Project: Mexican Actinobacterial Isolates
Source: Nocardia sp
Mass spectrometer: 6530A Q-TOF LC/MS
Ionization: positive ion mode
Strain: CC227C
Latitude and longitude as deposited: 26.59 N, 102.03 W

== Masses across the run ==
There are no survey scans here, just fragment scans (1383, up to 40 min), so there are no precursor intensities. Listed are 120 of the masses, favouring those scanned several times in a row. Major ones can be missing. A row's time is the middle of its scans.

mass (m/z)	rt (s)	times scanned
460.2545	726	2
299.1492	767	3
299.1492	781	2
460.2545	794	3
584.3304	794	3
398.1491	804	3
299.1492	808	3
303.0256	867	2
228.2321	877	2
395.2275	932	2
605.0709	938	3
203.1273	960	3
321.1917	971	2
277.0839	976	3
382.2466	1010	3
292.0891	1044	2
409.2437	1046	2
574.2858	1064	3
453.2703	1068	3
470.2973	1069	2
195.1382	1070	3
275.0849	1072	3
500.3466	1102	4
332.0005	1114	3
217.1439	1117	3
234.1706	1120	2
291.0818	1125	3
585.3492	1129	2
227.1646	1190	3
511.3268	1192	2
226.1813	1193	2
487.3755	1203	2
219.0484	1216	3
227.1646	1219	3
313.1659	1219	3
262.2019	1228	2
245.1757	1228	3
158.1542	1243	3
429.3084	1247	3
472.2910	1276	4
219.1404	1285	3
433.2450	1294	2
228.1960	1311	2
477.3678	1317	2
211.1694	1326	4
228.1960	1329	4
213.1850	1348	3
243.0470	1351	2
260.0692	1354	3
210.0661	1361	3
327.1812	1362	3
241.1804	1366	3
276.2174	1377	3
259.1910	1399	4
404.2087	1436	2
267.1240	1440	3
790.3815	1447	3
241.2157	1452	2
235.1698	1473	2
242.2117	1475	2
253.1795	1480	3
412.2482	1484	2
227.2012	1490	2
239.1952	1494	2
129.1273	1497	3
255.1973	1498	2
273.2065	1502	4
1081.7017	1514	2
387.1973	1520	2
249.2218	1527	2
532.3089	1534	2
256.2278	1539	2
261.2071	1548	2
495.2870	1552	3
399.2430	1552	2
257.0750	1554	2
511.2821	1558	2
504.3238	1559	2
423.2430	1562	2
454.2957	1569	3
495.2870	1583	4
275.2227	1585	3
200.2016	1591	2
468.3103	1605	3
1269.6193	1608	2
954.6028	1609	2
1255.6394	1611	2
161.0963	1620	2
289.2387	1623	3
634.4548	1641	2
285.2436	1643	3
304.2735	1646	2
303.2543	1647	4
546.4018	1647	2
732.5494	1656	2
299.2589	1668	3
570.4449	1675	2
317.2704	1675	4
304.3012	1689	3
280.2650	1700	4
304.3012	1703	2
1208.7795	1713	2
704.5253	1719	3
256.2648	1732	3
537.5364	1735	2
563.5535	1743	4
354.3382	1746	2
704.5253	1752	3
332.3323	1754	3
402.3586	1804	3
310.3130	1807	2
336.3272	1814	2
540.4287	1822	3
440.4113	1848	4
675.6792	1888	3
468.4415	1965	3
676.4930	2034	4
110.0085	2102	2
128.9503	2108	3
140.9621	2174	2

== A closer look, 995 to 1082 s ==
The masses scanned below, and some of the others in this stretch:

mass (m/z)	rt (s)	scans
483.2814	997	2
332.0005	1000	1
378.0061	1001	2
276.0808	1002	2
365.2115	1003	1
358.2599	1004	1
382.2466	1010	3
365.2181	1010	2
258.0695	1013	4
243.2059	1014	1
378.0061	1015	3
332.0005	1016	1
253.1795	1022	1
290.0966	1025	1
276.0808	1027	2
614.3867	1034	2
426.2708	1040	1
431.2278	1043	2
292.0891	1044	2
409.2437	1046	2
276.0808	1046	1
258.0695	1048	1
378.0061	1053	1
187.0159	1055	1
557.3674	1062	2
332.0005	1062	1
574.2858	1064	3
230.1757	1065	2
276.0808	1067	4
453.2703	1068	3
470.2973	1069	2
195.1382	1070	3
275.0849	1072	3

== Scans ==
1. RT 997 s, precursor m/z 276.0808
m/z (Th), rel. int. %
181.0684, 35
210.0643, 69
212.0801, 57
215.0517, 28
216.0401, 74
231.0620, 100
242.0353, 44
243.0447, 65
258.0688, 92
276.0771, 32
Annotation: Ion formula C13H14N3O2S+; adduct and structure open. This scan alone may not settle the call.
Assigned peaks:
- 181.0684: C10H13OS+ (loss of C3HN3O)
- 210.0643: C12H8N3O+
- 212.0801: C12H10N3O+ (loss of CH4OS)
- 242.0353: C12H8N3OS+
- 258.0688: C13H12N3OS+ (loss of H2O)
- 276.0771: precursor

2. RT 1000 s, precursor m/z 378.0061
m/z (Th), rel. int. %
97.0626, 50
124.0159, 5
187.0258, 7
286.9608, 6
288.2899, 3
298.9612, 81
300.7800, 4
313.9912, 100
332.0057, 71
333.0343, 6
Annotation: Neutral losses: CH2O2 + H2O to 313.9912. Formula candidates: C14H8N3O8S+ 0.12.

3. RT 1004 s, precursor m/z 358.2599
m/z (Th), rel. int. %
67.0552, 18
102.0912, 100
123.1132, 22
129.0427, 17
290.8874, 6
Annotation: By mass alone: 67.0552 C5H7+. Formula candidates: C19H36NO5+ 0.37.

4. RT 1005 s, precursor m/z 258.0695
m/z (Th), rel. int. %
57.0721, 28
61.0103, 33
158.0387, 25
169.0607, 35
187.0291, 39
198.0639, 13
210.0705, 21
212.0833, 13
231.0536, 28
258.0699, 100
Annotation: Tentative composition C13H12N3OS+. Another ion of the same compound would help confirm this.

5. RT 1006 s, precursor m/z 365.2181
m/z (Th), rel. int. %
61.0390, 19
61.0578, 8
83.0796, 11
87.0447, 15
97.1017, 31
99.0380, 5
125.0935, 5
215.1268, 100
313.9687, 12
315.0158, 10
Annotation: By mass alone: 97.1017 C7H13+, 87.0447 C4H7O2+.

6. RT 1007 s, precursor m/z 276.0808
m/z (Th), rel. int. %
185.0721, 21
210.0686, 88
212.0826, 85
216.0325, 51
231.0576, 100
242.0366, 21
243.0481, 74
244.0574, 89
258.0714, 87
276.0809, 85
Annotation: Tentatively Collismycin A, COc1cc(-c2ccccn2)nc(C=NO)c1SC or a related isomer (C13H13N3O2S, [M+H]+).
Ranked candidates for C13H13N3O2S [M+H]+:
- Collismycin A, COc1cc(-c2ccccn2)nc(C=NO)c1SC, p=35%
- other, p=65%
Assigned peaks:
- 210.0686: C9H12N3OS+ (loss of C4H2O)
- 231.0576: C12H11N2OS+ (loss of CH3NO)
- 242.0366: C12H8N3OS+
- 258.0714: C13H12N3OS+ (loss of H2O)
- 276.0809: precursor

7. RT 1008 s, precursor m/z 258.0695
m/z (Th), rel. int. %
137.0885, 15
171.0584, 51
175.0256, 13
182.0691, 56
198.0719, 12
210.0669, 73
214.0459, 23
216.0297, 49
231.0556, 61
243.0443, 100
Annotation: Neutral losses: CH4S to 210.0669. Formula candidates: C13H12N3OS+ 0.81. Top candidate: [M+H]+ of C13H11N3OS. Under C13H12N3OS+: assigned ions: 231.0556 C12H11N2OS+, 182.0691 C11H8N3+.

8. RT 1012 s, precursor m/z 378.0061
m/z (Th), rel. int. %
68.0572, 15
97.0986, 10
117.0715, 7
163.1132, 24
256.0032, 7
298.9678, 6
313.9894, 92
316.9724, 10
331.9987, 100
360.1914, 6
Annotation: Neutral losses: CH2O2 to 331.9987, CH2O2 + H2O to 313.9894.

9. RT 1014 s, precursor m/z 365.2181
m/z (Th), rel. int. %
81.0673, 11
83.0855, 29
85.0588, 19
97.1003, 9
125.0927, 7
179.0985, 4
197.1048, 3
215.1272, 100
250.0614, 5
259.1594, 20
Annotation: By mass alone: 97.1003 C7H13+, 83.0855 C6H11+.

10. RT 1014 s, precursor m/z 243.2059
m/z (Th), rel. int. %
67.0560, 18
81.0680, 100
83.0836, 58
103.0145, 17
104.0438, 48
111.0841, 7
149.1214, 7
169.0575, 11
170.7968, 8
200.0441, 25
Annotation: By mass alone: 83.0836 C6H11+, 67.0560 C5H7+.

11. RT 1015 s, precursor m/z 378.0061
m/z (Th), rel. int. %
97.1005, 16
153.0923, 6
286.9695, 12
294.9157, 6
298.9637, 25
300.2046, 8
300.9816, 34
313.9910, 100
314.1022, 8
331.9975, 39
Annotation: Neutral losses: CH2O2 to 331.9975, CH2O2 + H2O to 313.9910. By mass alone: 97.1005 C7H13+.

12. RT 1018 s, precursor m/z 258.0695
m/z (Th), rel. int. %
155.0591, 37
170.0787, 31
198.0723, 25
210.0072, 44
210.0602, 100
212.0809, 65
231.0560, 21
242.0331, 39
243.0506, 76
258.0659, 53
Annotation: Tentative composition C13H12N3OS+. Another ion of the same compound would help confirm this. Much of the strong signal is not assigned to this ion.

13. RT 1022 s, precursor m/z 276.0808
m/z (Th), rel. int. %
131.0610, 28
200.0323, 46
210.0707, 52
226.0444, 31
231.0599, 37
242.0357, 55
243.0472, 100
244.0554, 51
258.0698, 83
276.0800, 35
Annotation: Tentatively Collismycin A, COc1cc(-c2ccccn2)nc(C=NO)c1SC or a related isomer (C13H13N3O2S, [M+H]+). Likely class: Pyridines and derivatives.
Ranked candidates for C13H13N3O2S [M+H]+:
- Collismycin A, COc1cc(-c2ccccn2)nc(C=NO)c1SC, p=36%
- other, p=64%
Assigned peaks:
- 131.0610: C8H7N2+
- 226.0444: C12H8N3S+
- 231.0599: C12H11N2OS+ (loss of CH3NO)
- 242.0357: C12H8N3OS+
- 244.0554: C12H10N3OS+ (loss of CH4O)
- 258.0698: C13H12N3OS+ (loss of H2O)
- 276.0800: precursor

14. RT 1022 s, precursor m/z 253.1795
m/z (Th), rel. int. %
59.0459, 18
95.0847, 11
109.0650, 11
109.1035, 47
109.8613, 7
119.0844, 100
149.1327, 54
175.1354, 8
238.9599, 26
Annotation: Tentative composition C15H25O3+.
Ranked candidates for C15H24O3 [M+H]+:
- CC(=O)C12CC(C)(C)C(CCC1C)C2CC(=O)O, p=13%
- Helminthosporic acid, CC1=C(C(=O)O)C2C(C(C)C)CCC1(C)C2CO, p=7%
- other, p=80%
Assigned peaks:
- 95.0847: C7H11+
- 109.0650: C7H9O+
- 119.0844: C9H11+
- 149.1327: C11H17+

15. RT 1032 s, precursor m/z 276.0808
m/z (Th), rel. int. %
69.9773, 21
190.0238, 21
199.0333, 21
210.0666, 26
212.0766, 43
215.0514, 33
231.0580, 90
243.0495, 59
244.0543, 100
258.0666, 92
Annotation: Tentatively Collismycin A, COc1cc(-c2ccccn2)nc(C=NO)c1SC or a related isomer (C13H13N3O2S, [M+H]+). Likely class: Pyridines and derivatives.
Ranked candidates for C13H13N3O2S [M+H]+:
- Collismycin A, COc1cc(-c2ccccn2)nc(C=NO)c1SC, p=36%
- other, p=64%
Assigned peaks:
- 199.0333: C11H7N2S+ (loss of C2H7NO2)
- 210.0666: C12H8N3O+
- 231.0580: C12H11N2OS+ (loss of CH3NO)
- 244.0543: C12H10N3OS+ (loss of CH4O)
- 258.0666: C13H12N3OS+ (loss of H2O)

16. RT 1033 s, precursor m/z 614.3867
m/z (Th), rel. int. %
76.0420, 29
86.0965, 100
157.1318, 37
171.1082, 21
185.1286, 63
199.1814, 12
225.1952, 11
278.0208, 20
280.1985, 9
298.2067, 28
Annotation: By mass alone: 86.0965 C5H12N+.

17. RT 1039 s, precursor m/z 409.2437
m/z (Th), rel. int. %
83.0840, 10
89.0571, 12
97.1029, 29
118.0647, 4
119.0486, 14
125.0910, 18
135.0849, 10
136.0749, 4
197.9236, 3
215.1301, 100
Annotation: Ion formula C19H37O9+; adduct and structure open. This scan alone may not settle the call. Much of the strong signal is not assigned to this ion.

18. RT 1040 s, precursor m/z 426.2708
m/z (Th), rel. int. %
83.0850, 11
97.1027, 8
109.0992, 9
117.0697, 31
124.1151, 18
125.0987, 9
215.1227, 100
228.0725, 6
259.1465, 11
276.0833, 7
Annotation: By mass alone: 97.1027 C7H13+, 83.0850 C6H11+.

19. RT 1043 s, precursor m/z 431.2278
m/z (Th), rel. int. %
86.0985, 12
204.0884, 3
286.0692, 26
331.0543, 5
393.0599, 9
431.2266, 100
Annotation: Tentative composition C19H36NaO9+. Another ion of the same compound would help confirm this.

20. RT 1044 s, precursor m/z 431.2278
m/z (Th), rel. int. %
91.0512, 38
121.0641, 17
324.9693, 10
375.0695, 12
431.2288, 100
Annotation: Ion C19H36NaO9+, likely [M+Na]+ of C19H36O9; structure open. Another ion of the same compound would help confirm this.

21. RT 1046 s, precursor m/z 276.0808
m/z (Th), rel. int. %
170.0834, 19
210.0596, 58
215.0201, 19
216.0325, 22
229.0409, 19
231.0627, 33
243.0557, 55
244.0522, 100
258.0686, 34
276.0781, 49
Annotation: Likely Collismycin A, COc1cc(-c2ccccn2)nc(C=NO)c1SC (C13H13N3O2S, [M+H]+).
Ranked candidates for C13H13N3O2S [M+H]+:
- Collismycin A, COc1cc(-c2ccccn2)nc(C=NO)c1SC, p=81%
- other, p=19%
Assigned peaks:
- 210.0596: C10H12NO2S+ (loss of C3H2N2)
- 229.0409: C12H9N2OS+ (loss of CH5NO)
- 244.0522: C12H10N3OS+ (loss of CH4O)
- 258.0686: C13H12N3OS+ (loss of H2O)
- 276.0781: precursor

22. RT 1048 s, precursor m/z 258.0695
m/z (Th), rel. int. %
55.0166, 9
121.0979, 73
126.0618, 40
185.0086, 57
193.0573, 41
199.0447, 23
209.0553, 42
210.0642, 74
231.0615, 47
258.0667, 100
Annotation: Tentative composition C13H12N3OS+. Another ion of the same compound would help confirm this. Much of the strong signal is not assigned to this ion.

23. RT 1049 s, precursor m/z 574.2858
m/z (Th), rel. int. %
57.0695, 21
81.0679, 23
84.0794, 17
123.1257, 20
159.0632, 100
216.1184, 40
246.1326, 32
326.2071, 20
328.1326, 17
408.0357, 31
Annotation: Tentative composition C27H44NO12+. This scan alone may not settle the call.
Assigned peaks:
- 57.0695: C4H9+
- 81.0679: C6H9+
- 84.0794: C5H10N+
- 159.0632: C7H11O4+
- 246.1326: C11H20NO5+

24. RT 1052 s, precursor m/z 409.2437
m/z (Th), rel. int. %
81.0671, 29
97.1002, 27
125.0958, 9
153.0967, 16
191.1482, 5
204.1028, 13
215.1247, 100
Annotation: Appears at about the same time as scan 20, and together they fit one molecule, C19H36O9, as [M+Na]+ there and [M+H]+ here. That would make the ion C19H37O9+.

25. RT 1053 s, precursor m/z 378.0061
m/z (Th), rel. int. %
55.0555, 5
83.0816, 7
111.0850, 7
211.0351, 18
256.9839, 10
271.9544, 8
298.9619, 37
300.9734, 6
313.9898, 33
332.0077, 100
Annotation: Neutral losses: CH2O2 + H2O to 313.9898. By mass alone: 55.0555 C4H7+.

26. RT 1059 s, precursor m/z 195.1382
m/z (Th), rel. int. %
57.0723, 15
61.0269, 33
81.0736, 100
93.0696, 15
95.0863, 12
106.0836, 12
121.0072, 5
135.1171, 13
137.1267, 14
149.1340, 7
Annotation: Tentative composition C12H19O2+. Much of the strong signal is not assigned to this ion.

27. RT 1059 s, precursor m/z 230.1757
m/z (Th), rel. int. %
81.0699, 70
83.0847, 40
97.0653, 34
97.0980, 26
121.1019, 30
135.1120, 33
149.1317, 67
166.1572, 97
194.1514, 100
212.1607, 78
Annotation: Ion C12H24NO3+, likely [M+H]+ of C12H23NO3; structure open.
Ranked candidates for C12H23NO3 [M+H]+:
- 12-amino-12-oxododecanoic acid, NC(=O)CCCCCCCCCCC(=O)O (in silico), p=21%
- other, p=79%
Assigned peaks:
- 81.0699: C6H9+
- 83.0847: C6H11+
- 97.0653: C6H9O+
- 121.1019: C9H13+
- 149.1317: C11H17+
- 166.1572: C11H20N+ (loss of CH2O2 + H2O)
- 194.1514: C12H20NO+ (loss of 2 H2O)

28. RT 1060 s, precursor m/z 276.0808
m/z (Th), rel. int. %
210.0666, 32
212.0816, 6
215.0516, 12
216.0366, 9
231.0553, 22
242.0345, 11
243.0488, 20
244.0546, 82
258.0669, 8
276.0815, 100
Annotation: Level 3: C13H13N3O2S | [M+H]+ | Collismycin A or isomer | COc1cc(-c2ccccn2)nc(C=NO)c1SC. Class: Organoheterocyclic compounds > Pyridines and derivatives.
Assigned peaks:
- 210.0666: C12H8N3O+
- 212.0816: C12H10N3O+ (loss of CH4OS)
- 244.0546: C12H10N3OS+ (loss of CH4O)
- 258.0669: C13H12N3OS+ (loss of H2O)
- 276.0815: precursor

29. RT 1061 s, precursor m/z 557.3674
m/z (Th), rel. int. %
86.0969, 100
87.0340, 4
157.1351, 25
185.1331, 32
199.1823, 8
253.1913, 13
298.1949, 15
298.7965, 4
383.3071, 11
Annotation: By mass alone: 157.1351 C8H17N2O+, 86.0969 C5H12N+.

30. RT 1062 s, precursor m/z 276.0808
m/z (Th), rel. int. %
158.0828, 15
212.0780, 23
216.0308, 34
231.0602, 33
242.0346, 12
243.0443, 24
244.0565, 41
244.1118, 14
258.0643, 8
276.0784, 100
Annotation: Tentative composition C13H14N3O2S+.

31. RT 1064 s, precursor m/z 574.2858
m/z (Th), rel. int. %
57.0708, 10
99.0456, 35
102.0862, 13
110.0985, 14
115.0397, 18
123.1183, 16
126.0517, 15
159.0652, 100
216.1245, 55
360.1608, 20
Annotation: Tentative composition C27H44NO12+. This scan alone may not settle the call.
Assigned peaks:
- 57.0708: C4H9+
- 99.0456: C5H7O2+
- 115.0397: C5H7O3+
- 123.1183: C9H15+
- 159.0652: C7H11O4+
- 216.1245: C10H18NO4+

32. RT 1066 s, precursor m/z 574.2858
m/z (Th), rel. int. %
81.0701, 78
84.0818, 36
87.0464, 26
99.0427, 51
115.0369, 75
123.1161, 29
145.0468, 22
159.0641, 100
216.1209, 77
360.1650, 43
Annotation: Tentative composition C27H44NO12+. This scan alone may not settle the call.
Assigned peaks:
- 81.0701: C6H9+
- 84.0818: C5H10N+
- 99.0427: C5H7O2+
- 115.0369: C5H7O3+
- 123.1161: C9H15+
- 159.0641: C7H11O4+
- 216.1209: C10H18NO4+
- 360.1650: C16H26NO8+

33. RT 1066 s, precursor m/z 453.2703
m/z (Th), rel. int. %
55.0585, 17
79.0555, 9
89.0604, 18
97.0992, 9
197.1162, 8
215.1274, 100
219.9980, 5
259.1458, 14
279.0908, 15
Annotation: Ion C21H41O10+, likely [M+H]+ of C21H40O10; structure open. This scan alone may not settle the call.
Ranked candidates for C21H40O10 [M+H]+:
- O=C(CCCCCCCC(=O)OCCOCCOCCO)OCCOCCOCCO (in silico), p=6%
- O=C(CCCCCCCC(=O)OCCOCCOCCOCCO)OCCOCCO (in silico), p=5%
- other, p=89%
Assigned peaks:
- 79.0555: C6H7+
- 89.0604: C4H9O2+
- 97.0992: C7H13+
- 197.1162: C11H17O3+
- 215.1274: C11H19O4+

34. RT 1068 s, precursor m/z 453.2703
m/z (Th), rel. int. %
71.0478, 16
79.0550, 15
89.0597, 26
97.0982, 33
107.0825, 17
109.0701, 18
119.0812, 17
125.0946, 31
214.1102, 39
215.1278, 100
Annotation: Ion C21H41O10+, likely [M+H]+ of C21H40O10; structure open. This scan alone may not settle the call.
Ranked candidates for C21H40O10 [M+H]+:
- O=C(CCCCCCCC(=O)OCCOCCOCCO)OCCOCCOCCO (in silico), p=6%
- O=C(CCCCCCCC(=O)OCCOCCOCCOCCO)OCCOCCO (in silico), p=5%
- other, p=89%
Assigned peaks:
- 71.0478: C4H7O+
- 79.0550: C6H7+
- 89.0597: C4H9O2+
- 125.0946: C8H13O+
- 215.1278: C11H19O4+

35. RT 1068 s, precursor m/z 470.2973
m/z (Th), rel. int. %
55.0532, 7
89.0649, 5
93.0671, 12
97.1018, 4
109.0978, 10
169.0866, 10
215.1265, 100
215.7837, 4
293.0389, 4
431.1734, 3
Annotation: Ion C21H44NO10+, likely [M+NH4]+ of C21H40O10; structure open. This scan alone may not settle the call.
Ranked candidates for C21H40O10 [M+NH4]+:
- O=C(O)CCCCCCCC(=O)OCCOCCOCCOCCOCCOCCO (in silico), p=15%
- other, p=85%
Assigned peaks:
- 55.0532: C4H7+
- 169.0866: C9H13O3+
- 215.1265: C11H19O4+

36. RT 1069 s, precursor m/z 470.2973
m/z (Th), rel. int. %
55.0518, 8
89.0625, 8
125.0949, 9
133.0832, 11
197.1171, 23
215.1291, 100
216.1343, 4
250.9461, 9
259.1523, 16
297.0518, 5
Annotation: Ion C21H44NO10+, likely [M+NH4]+ of C21H40O10; structure open. This scan alone may not settle the call.
Ranked candidates for C21H40O10 [M+NH4]+:
- O=C(O)CCCCCCCC(=O)OCCOCCOCCOCCOCCOCCO (in silico), p=15%
- other, p=85%
Assigned peaks:
- 125.0949: C8H13O+
- 197.1171: C11H17O3+
- 215.1291: C11H19O4+

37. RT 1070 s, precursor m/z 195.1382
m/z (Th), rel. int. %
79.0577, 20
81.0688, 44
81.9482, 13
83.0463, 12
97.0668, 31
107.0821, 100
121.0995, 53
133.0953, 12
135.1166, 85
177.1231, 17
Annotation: Ion C12H19O2+, likely [M+H]+ of C12H18O2; structure open. Much of the strong signal is not assigned to this ion.

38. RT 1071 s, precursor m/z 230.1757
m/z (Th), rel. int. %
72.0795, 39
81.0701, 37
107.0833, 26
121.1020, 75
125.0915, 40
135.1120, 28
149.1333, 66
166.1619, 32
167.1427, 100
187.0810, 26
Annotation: Ion C12H24NO3+, likely [M+H]+ of C12H23NO3; structure open.
Assigned peaks:
- 72.0795: C4H10N+
- 81.0701: C6H9+
- 121.1020: C9H13+
- 149.1333: C11H17+
- 167.1427: C11H19O+ (loss of CH5NO2)

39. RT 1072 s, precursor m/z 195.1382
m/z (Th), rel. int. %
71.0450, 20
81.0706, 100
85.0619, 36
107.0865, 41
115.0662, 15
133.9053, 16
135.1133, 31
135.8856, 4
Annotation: Tentative composition C12H19O2+.
Assigned peaks:
- 81.0706: C6H9+
- 107.0865: C8H11+ (loss of C4H8O2)

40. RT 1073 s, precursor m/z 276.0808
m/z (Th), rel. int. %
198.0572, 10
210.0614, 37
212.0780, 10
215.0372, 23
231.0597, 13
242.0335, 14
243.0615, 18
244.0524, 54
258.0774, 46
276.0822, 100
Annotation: Likely Collismycin A, COc1cc(-c2ccccn2)nc(C=NO)c1SC (C13H13N3O2S, [M+H]+).
Ranked candidates for C13H13N3O2S [M+H]+:
- Collismycin A, COc1cc(-c2ccccn2)nc(C=NO)c1SC, p=81%
- other, p=19%
Assigned peaks:
- 198.0572: C9H12NO2S+ (loss of C4H2N2)
- 231.0597: C12H11N2OS+ (loss of CH3NO)
- 244.0524: C12H10N3OS+ (loss of CH4O)
- 276.0822: precursor

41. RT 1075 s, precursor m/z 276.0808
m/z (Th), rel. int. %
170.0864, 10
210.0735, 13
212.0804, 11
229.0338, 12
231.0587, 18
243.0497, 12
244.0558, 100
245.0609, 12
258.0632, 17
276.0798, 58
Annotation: C13H13N3O2S, [M+H]+: Collismycin A or an isomer (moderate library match). COc1cc(-c2ccccn2)nc(C=NO)c1SC.
Assigned peaks:
- 212.0804: C12H10N3O+ (loss of CH4OS)
- 231.0587: C12H11N2OS+ (loss of CH3NO)
- 244.0558: C12H10N3OS+ (loss of CH4O)
- 276.0798: precursor

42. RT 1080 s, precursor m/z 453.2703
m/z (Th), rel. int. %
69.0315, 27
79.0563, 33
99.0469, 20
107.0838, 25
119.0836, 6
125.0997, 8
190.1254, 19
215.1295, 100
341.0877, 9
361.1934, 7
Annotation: Ion C21H41O10+, likely [M+H]+ of C21H40O10; structure open. This scan alone may not settle the call.
Ranked candidates for C21H40O10 [M+H]+:
- O=C(CCCCCCCC(=O)OCCOCCOCCO)OCCOCCOCCO (in silico), p=6%
- O=C(CCCCCCCC(=O)OCCOCCOCCOCCO)OCCOCCO (in silico), p=5%
- other, p=89%
Assigned peaks:
- 69.0315: C4H5O+
- 107.0838: C8H11+
- 119.0836: C9H11+
- 215.1295: C11H19O4+

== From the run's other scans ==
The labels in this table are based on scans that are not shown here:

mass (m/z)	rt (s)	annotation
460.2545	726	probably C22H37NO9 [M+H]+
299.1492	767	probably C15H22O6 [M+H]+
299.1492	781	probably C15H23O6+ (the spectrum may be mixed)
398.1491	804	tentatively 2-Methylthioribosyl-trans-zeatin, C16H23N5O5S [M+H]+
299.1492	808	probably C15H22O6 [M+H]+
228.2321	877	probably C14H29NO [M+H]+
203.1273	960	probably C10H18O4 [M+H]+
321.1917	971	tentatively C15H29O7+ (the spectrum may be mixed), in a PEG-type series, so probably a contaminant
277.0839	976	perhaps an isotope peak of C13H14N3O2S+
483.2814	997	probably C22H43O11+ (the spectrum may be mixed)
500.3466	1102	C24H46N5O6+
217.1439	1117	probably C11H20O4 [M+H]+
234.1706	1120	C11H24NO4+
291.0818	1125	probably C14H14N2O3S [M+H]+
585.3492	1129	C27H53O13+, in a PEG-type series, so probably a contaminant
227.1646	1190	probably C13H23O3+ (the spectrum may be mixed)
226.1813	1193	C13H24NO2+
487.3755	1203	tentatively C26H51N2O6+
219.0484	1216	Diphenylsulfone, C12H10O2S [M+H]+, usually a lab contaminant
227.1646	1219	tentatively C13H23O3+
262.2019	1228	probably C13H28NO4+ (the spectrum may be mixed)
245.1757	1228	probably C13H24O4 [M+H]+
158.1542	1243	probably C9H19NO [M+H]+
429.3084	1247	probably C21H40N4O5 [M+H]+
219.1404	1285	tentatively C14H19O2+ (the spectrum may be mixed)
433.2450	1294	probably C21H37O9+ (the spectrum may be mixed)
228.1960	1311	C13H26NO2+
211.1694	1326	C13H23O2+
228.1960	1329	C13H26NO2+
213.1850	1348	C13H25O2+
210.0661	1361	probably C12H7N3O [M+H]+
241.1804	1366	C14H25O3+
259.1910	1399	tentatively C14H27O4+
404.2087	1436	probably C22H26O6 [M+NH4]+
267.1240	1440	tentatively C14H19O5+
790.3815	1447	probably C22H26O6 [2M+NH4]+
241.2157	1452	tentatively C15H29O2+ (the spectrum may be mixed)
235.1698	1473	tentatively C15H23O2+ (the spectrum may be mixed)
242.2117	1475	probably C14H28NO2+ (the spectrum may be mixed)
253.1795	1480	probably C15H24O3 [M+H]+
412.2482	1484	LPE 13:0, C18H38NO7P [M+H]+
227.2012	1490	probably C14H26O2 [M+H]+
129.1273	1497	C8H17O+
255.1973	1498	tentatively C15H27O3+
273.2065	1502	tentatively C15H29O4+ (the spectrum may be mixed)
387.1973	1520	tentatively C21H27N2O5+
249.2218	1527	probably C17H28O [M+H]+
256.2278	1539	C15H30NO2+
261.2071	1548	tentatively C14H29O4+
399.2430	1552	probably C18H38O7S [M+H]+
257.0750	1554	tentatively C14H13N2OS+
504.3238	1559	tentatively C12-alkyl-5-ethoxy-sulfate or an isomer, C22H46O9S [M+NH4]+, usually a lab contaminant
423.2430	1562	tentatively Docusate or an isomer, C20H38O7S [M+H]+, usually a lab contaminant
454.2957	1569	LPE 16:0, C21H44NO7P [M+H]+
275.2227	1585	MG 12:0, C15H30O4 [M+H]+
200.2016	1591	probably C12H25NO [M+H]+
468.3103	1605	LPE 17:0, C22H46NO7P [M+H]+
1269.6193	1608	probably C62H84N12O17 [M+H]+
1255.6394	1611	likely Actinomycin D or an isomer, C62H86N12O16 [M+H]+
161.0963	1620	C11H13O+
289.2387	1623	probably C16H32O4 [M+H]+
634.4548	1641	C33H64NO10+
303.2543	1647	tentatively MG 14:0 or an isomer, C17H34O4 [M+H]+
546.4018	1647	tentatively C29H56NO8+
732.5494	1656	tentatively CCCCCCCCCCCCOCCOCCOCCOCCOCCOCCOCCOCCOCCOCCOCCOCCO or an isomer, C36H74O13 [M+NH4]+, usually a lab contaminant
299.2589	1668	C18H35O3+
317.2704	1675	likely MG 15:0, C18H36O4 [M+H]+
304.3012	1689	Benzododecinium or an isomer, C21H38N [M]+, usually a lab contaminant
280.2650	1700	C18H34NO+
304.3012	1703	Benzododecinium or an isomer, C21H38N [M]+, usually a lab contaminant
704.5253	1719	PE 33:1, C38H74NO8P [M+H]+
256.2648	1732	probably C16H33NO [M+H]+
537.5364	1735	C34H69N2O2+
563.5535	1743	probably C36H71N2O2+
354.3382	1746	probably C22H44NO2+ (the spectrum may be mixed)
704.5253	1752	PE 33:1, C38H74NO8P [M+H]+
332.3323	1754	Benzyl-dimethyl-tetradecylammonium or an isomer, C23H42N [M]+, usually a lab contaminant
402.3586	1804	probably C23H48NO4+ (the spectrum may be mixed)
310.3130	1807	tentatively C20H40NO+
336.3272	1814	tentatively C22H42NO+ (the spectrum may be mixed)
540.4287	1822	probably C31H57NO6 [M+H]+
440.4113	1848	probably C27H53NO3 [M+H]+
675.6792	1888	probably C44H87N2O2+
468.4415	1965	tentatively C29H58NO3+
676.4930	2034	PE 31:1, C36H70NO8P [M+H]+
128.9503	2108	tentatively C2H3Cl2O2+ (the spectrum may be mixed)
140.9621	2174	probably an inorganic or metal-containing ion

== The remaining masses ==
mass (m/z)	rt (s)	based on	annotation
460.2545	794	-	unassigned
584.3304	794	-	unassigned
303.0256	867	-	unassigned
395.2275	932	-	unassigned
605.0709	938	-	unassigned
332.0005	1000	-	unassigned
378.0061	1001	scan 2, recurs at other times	unassigned (perhaps background, or a peak's tail)
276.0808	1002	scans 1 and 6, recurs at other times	tentatively Collismycin A or an isomer, C13H13N3O2S [M+H]+ (perhaps background, or a peak's tail)
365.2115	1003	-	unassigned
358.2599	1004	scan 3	unassigned
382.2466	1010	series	probably an ethoxylated polymer, in a series 44.026 Da apart in neutral mass
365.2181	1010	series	probably an ethoxylated polymer, in a series 44.026 Da apart in neutral mass
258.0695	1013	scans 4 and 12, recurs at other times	tentatively C13H12N3OS+ (perhaps background, or a peak's tail)
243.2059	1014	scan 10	unassigned
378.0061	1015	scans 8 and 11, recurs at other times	unassigned (perhaps background, or a peak's tail)
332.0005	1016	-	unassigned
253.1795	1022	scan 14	tentatively C15H25O3+
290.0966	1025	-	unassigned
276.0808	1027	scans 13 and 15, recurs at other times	tentatively Collismycin A or an isomer, C13H13N3O2S [M+H]+ (perhaps background, or a peak's tail)
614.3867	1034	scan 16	unassigned
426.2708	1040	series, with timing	probably [M+NH4]+ of the molecule that gives 431.2278 (C19H36O9)
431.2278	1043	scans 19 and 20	probably C19H36O9 [M+Na]+
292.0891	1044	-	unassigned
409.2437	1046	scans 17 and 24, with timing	probably [M+H]+ of the molecule that gives 431.2278 (C19H36O9)
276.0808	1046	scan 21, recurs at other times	likely Collismycin A, C13H13N3O2S [M+H]+ (perhaps background, or a peak's tail)
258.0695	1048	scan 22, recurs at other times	tentatively C13H12N3OS+ (the spectrum may be mixed) (perhaps background, or a peak's tail)
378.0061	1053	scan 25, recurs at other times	unassigned (perhaps background, or a peak's tail)
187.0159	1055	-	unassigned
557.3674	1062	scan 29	unassigned
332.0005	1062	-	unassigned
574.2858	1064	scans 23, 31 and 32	tentatively C27H44NO12+
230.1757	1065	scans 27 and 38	probably C12H23NO3 [M+H]+
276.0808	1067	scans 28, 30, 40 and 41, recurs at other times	likely Collismycin A, C13H13N3O2S [M+H]+ (perhaps background, or a peak's tail)
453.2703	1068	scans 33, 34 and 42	probably C21H40O10 [M+H]+, in a PEG-type series, so probably a contaminant
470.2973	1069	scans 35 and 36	probably C21H40O10 [M+NH4]+, in a PEG-type series, so probably a contaminant
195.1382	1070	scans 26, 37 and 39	probably C12H18O2 [M+H]+ (the spectrum may be mixed)
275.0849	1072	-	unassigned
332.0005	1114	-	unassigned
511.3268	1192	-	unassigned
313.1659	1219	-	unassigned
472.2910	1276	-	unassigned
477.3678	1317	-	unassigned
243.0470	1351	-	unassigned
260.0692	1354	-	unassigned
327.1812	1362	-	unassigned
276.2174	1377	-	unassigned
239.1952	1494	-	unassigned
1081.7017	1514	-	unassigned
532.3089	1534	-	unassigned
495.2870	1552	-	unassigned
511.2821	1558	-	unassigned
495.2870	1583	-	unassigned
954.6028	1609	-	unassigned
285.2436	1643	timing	probably [M+H-H2O]+ of the molecule that gives 303.2543 (tentatively MG 14:0 or an isomer)
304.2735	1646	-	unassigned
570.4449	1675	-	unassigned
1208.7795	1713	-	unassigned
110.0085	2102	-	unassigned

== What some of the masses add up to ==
- At 1043 s, 3 masses probably come from one molecule, C19H36O9: 431.2278 [M+Na]+, 409.2437 [M+H]+ and 426.2708 [M+NH4]+.
- At 1647 s, 2 masses probably come from one molecule, tentatively MG 14:0 or an isomer (C17H34O4): 303.2543 [M+H]+ and 285.2436 [M+H-H2O]+.